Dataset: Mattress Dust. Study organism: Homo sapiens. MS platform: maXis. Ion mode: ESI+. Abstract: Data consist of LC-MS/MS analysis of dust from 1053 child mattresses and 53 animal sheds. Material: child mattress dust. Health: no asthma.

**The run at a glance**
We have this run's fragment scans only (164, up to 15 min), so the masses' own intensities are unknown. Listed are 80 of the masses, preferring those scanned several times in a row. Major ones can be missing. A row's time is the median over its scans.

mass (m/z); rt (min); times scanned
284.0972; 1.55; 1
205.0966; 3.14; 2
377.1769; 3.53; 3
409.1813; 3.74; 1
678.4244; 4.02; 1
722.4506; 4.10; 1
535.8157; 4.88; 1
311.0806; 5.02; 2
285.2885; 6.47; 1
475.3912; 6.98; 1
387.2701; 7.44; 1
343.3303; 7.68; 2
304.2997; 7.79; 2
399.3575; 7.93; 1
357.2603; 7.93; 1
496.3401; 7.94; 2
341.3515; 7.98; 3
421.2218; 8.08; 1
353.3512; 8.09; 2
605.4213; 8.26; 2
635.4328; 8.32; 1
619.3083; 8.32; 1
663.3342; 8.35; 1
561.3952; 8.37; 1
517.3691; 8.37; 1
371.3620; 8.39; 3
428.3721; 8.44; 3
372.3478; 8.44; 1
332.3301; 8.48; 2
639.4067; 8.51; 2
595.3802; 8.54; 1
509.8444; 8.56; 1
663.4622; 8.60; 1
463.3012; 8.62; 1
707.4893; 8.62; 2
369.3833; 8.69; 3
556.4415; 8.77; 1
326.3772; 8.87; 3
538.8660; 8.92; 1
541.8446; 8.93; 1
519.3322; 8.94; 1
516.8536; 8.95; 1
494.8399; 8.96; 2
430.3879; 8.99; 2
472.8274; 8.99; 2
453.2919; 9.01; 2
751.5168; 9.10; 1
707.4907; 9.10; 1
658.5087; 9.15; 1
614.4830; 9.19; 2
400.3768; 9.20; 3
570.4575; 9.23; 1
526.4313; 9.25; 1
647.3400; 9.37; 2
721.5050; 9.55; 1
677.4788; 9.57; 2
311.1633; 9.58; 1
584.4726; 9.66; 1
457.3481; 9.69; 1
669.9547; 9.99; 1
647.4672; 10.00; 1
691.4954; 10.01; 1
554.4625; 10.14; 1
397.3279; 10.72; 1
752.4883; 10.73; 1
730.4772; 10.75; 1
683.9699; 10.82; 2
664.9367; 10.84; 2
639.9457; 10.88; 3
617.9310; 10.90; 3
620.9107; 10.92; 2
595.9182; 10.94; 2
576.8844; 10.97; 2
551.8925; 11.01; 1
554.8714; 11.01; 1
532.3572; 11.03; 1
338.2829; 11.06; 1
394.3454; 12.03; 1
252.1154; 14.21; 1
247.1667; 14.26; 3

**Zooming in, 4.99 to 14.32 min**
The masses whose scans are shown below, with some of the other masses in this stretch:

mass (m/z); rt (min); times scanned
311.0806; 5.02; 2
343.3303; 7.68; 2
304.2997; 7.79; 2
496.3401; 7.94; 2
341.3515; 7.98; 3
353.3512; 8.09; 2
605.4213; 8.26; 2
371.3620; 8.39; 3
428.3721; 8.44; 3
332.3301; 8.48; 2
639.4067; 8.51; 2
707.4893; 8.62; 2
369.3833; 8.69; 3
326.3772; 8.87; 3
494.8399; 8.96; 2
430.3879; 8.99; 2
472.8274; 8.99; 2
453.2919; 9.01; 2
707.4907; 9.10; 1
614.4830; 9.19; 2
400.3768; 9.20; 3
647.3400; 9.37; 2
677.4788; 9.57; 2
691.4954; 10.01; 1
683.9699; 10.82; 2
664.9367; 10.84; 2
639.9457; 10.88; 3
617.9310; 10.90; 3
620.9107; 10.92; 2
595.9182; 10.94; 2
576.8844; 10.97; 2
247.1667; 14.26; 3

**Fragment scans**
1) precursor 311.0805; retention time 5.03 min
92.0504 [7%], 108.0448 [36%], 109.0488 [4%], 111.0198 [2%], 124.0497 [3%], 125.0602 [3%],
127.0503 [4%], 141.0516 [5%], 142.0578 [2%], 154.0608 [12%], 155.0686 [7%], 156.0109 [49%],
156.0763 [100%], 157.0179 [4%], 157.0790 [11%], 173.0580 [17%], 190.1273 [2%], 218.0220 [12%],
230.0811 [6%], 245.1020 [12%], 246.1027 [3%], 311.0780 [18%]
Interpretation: [M+H]+ of C12H14N4O4S, probably Sulfadimethoxine, COc1cc(NS(=O)(=O)c2ccc(N)cc2)nc(OC)n1. Class: Benzene and substituted derivatives.
Candidates for C12H14N4O4S [M+H]+, with the chance of each: Sulfadimethoxine, COc1cc(NS(=O)(=O)c2ccc(N)cc2)nc(OC)n1, p=0.78 | sulphamoprine, COc1cc(OC)nc(NS(=O)(=O)c2ccc(N)cc2)n1, p=0.09 | Sulfadoxine, COc1ncnc(NS(=O)(=O)c2ccc(N)cc2)c1OC, p=0.05 | something else, p=0.08
Peak assignments: m/z 92.0504 C6H6N+ from *c1ccc(N)cc1 | m/z 108.0448 C6H6NO+ | m/z 127.0503 C5H7N2O2+ | m/z 154.0608 C6H8N3O2+ from *Nc1cc(OC)nc(OC)n1 | m/z 156.0109 C6H6NO2S+ from *S(=O)(=O)c1ccc(N)cc1 | m/z 156.0763 C6H10N3O2+ from *Nc1cc(OC)nc(OC)n1 | m/z 157.0179 C4H5N4OS+ | m/z 245.1020 C12H13N4O2+ loss of H2O2S | m/z 311.0780 precursor

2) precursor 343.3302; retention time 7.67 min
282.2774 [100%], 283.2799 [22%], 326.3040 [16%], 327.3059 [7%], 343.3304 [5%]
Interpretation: C20H43N2O2+; most likely C20H42N2O2 as [M+H]+. No structure assigned.
Peak assignments: m/z 282.2774 C18H36NO+ loss of C2H7NO | m/z 326.3040 C20H40NO2+ loss of NH3 | m/z 343.3304 precursor

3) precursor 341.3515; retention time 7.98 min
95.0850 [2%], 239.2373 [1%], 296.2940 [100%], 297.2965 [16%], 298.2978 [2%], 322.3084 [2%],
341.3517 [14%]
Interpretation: Likely N-[3-(dimethylamino)propyl]hexadecanamide, CCCCCCCCCCCCCCCC(=O)NCCCN(C)C or a close isomer (C21H44N2O, [M+H]+). Class: Fatty Acyls.
Peak assignments: m/z 296.2940 C19H38NO+ loss of C2H7N | m/z 341.3517 precursor

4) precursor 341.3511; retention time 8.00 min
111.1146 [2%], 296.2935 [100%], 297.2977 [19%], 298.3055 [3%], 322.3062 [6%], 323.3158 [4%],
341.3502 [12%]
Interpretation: [M+H]+ of C21H44N2O; a weak lead is N-[3-(dimethylamino)propyl]hexadecanamide, CCCCCCCCCCCCCCCC(=O)NCCCN(C)C or something close to it. This scan alone may not settle the call.
Peak assignments: m/z 296.2935 C19H38NO+ loss of C2H7N | m/z 341.3502 precursor

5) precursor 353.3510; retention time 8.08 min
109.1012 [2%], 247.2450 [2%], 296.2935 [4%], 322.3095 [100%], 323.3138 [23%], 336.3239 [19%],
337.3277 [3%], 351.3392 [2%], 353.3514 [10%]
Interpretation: Probably FA 18:1 amide of putrescine, C22H44N2O, as [M+H]+.
Peak assignments: m/z 322.3095 C21H40NO+ loss of CH5N | m/z 336.3239 C22H42NO+ loss of NH3 | m/z 353.3514 precursor

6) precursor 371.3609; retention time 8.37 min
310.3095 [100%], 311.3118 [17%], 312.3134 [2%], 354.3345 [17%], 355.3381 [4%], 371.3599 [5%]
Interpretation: C22H47N2O2+; most likely C22H46N2O2 as [M+H]+. No structure assigned.
Peak assignments: m/z 310.3095 C20H40NO+ loss of C2H7NO | m/z 354.3345 C22H44NO2+ loss of NH3 | m/z 371.3599 precursor

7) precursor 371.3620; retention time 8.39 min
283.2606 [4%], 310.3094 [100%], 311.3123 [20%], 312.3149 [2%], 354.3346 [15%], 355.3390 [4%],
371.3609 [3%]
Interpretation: C22H47N2O2+; most likely C22H46N2O2 as [M+H]+. No structure assigned.
Peak assignments: m/z 283.2606 C18H35O2+ loss of C4H12N2 | m/z 310.3094 C20H40NO+ loss of C2H7NO | m/z 354.3346 C22H44NO2+ loss of NH3 | m/z 371.3609 precursor

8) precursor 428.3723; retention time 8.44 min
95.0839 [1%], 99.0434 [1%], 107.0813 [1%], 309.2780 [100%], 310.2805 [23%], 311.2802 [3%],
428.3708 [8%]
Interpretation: [M]+ of C25H50NO4; a weak lead is CCCCCCCCC=CCCCCCCCC(=O)OCC[N+](C)(CCO)CCO or something close to it.
Peak assignments: m/z 309.2780 C20H37O2+ | m/z 428.3708 precursor

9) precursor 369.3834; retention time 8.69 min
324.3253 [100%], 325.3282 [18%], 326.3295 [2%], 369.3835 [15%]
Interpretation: Likely Stearamidopropyl dimethylamine, CCCCCCCCCCCCCCCCCC(=O)NCCCN(C)C or a close isomer (C23H48N2O, [M+H]+). Class: Fatty Acyls.
Peak assignments: m/z 324.3253 C21H42NO+ loss of C2H7N | m/z 369.3835 precursor

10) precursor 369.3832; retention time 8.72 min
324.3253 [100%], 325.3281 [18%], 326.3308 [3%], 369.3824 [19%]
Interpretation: Likely Stearamidopropyl dimethylamine, CCCCCCCCCCCCCCCCCC(=O)NCCCN(C)C or a close isomer (C23H48N2O, [M+H]+). Class: Fatty Acyls.
Peak assignments: m/z 324.3253 C21H42NO+ loss of C2H7N | m/z 369.3824 precursor

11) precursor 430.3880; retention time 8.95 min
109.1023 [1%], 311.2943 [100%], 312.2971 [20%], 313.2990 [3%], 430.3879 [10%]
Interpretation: [M]+ of C25H52NO4; a weak lead is bis(2-hydroxyethyl)-methyl-(2-octadecanoyloxyethyl)azanium, CCCCCCCCCCCCCCCCCC(=O)OCC[N+](C)(CCO)CCO or something close to it.
Peak assignments: m/z 311.2943 C20H39O2+ | m/z 430.3879 precursor

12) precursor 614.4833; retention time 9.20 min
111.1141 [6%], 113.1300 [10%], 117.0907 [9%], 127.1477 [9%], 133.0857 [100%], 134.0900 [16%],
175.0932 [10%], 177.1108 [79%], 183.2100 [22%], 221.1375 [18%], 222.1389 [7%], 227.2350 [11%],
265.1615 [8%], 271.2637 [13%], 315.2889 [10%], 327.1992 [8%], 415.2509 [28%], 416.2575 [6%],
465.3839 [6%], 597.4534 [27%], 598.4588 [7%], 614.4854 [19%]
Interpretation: [M+NH4]+ of C31H64O10; a weak lead is CCCCCCCCCCCCCOCCOCCOCCOCCOCCOCCOCCOCCOCCO or something close to it. Class: Organooxygen compounds.
Candidates for C31H64O10 [M+NH4]+, with the chance of each: CCCCCCCCCCCCCOCCOCCOCCOCCOCCOCCOCCOCCOCCO, p=0.37 | CC(C)CCCCCCCCCCOCCOCCOCCOCCOCCOCCOCCOCCOCCO, p=0.06 | CCCCCCCCCCC(C)COCCOCCOCCOCCOCCOCCOCCOCCOCCO, p=0.04 | something else, p=0.53
Peak assignments: m/z 117.0907 C6H13O2+ | m/z 127.1477 C9H19+ | m/z 133.0857 C6H13O3+ | m/z 183.2100 C13H27+ | m/z 221.1375 C10H21O5+ | m/z 227.2350 C15H31O+ | m/z 271.2637 C17H35O2+ | m/z 315.2889 C19H39O3+ | m/z 327.1992 C14H31O8+ | m/z 415.2509 C18H39O10+ | m/z 597.4534 C31H65O10+ loss of NH3 | m/z 614.4854 precursor

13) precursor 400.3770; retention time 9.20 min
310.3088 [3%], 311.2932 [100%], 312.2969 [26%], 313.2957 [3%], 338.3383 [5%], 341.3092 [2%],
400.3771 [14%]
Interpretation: [M]+ of C24H50NO3; a weak lead is 2-hydroxyethyl-dimethyl-(2-octadecanoyloxyethyl)azanium, CCCCCCCCCCCCCCCCCC(=O)OCC[N+](C)(C)CCO or something close to it.
Peak assignments: m/z 311.2932 C20H39O2+ loss of C4H11NO | m/z 338.3383 C22H44NO+ loss of C2H6O2 | m/z 400.3771 precursor

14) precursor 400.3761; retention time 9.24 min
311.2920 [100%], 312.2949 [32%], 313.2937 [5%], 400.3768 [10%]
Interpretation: [M]+ of C24H50NO3; a weak lead is 2-hydroxyethyl-dimethyl-(2-octadecanoyloxyethyl)azanium, CCCCCCCCCCCCCCCCCC(=O)OCC[N+](C)(C)CCO or something close to it.
Peak assignments: m/z 311.2920 C20H39O2+ loss of C4H11NO | m/z 400.3768 precursor

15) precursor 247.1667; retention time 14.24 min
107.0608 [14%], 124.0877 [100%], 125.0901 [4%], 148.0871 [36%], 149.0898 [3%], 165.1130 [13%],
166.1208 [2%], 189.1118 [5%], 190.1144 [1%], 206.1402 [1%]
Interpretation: Ion formula probably C12H19N6+.
Peak assignments: m/z 107.0608 C6H7N2+ | m/z 124.0877 C6H10N3+ | m/z 148.0871 C8H10N3+ loss of C4H9N3 | m/z 165.1130 C8H13N4+ loss of C4H6N2 | m/z 189.1118 C10H13N4+ loss of C2H6N2

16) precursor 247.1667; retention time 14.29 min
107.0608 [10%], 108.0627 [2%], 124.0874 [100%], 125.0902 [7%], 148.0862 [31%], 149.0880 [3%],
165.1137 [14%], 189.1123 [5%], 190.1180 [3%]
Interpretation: Ion formula probably C12H19N6+.
Peak assignments: m/z 107.0608 C6H7N2+ | m/z 124.0874 C6H10N3+ | m/z 148.0862 C8H10N3+ loss of C4H9N3 | m/z 165.1137 C8H13N4+ loss of C4H6N2 | m/z 189.1123 C10H13N4+ loss of C2H6N2

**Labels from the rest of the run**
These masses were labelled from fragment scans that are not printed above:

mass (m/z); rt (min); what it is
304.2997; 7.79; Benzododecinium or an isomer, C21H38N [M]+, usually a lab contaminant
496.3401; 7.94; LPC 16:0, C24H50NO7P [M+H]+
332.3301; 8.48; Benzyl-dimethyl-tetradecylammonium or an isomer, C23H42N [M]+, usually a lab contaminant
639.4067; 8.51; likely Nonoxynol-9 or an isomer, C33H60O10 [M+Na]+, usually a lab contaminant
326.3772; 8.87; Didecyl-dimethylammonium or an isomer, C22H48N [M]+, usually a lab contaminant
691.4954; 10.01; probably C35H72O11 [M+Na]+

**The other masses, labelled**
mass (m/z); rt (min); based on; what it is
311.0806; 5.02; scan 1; likely Sulfadimethoxine, C12H14N4O4S [M+H]+, often an added standard
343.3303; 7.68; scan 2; probably C20H42N2O2 [M+H]+
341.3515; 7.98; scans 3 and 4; likely N-[3-(dimethylamino)propyl]hexadecanamide or an isomer, C21H44N2O [M+H]+, usually a lab contaminant
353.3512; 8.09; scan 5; likely FA 18:1 amide of putrescine, C22H44N2O [M+H]+
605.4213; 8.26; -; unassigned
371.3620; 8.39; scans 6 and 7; probably C22H46N2O2 [M+H]+
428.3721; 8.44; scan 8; tentatively CCCCCCCCC=CCCCCCCCC(=O)OCC[N+](C)(CCO)CCO or an isomer, C25H50NO4 [M]+, usually a lab contaminant
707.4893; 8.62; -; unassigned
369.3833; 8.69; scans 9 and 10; likely Stearamidopropyl dimethylamine or an isomer, C23H48N2O [M+H]+, usually a lab contaminant
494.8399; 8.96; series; probably an ethoxylated polymer, one of a series 44.026 Da apart in neutral mass
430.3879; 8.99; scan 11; tentatively bis(2-hydroxyethyl)-methyl-(2-octadecanoyloxyethyl)azanium or an isomer, C25H52NO4 [M]+, usually a lab contaminant
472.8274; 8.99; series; probably an ethoxylated polymer, one of a series 44.026 Da apart in neutral mass
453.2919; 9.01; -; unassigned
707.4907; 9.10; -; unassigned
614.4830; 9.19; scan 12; tentatively CCCCCCCCCCCCCOCCOCCOCCOCCOCCOCCOCCOCCOCCO or an isomer, C31H64O10 [M+NH4]+, usually a lab contaminant
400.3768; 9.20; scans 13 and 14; tentatively 2-hydroxyethyl-dimethyl-(2-octadecanoyloxyethyl)azanium or an isomer, C24H50NO3 [M]+, usually a lab contaminant
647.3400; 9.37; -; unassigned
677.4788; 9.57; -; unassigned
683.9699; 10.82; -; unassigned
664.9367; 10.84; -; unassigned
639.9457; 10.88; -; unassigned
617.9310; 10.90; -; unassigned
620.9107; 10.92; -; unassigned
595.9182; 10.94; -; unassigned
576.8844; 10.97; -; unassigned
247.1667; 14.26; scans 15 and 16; tentatively C12H19N6+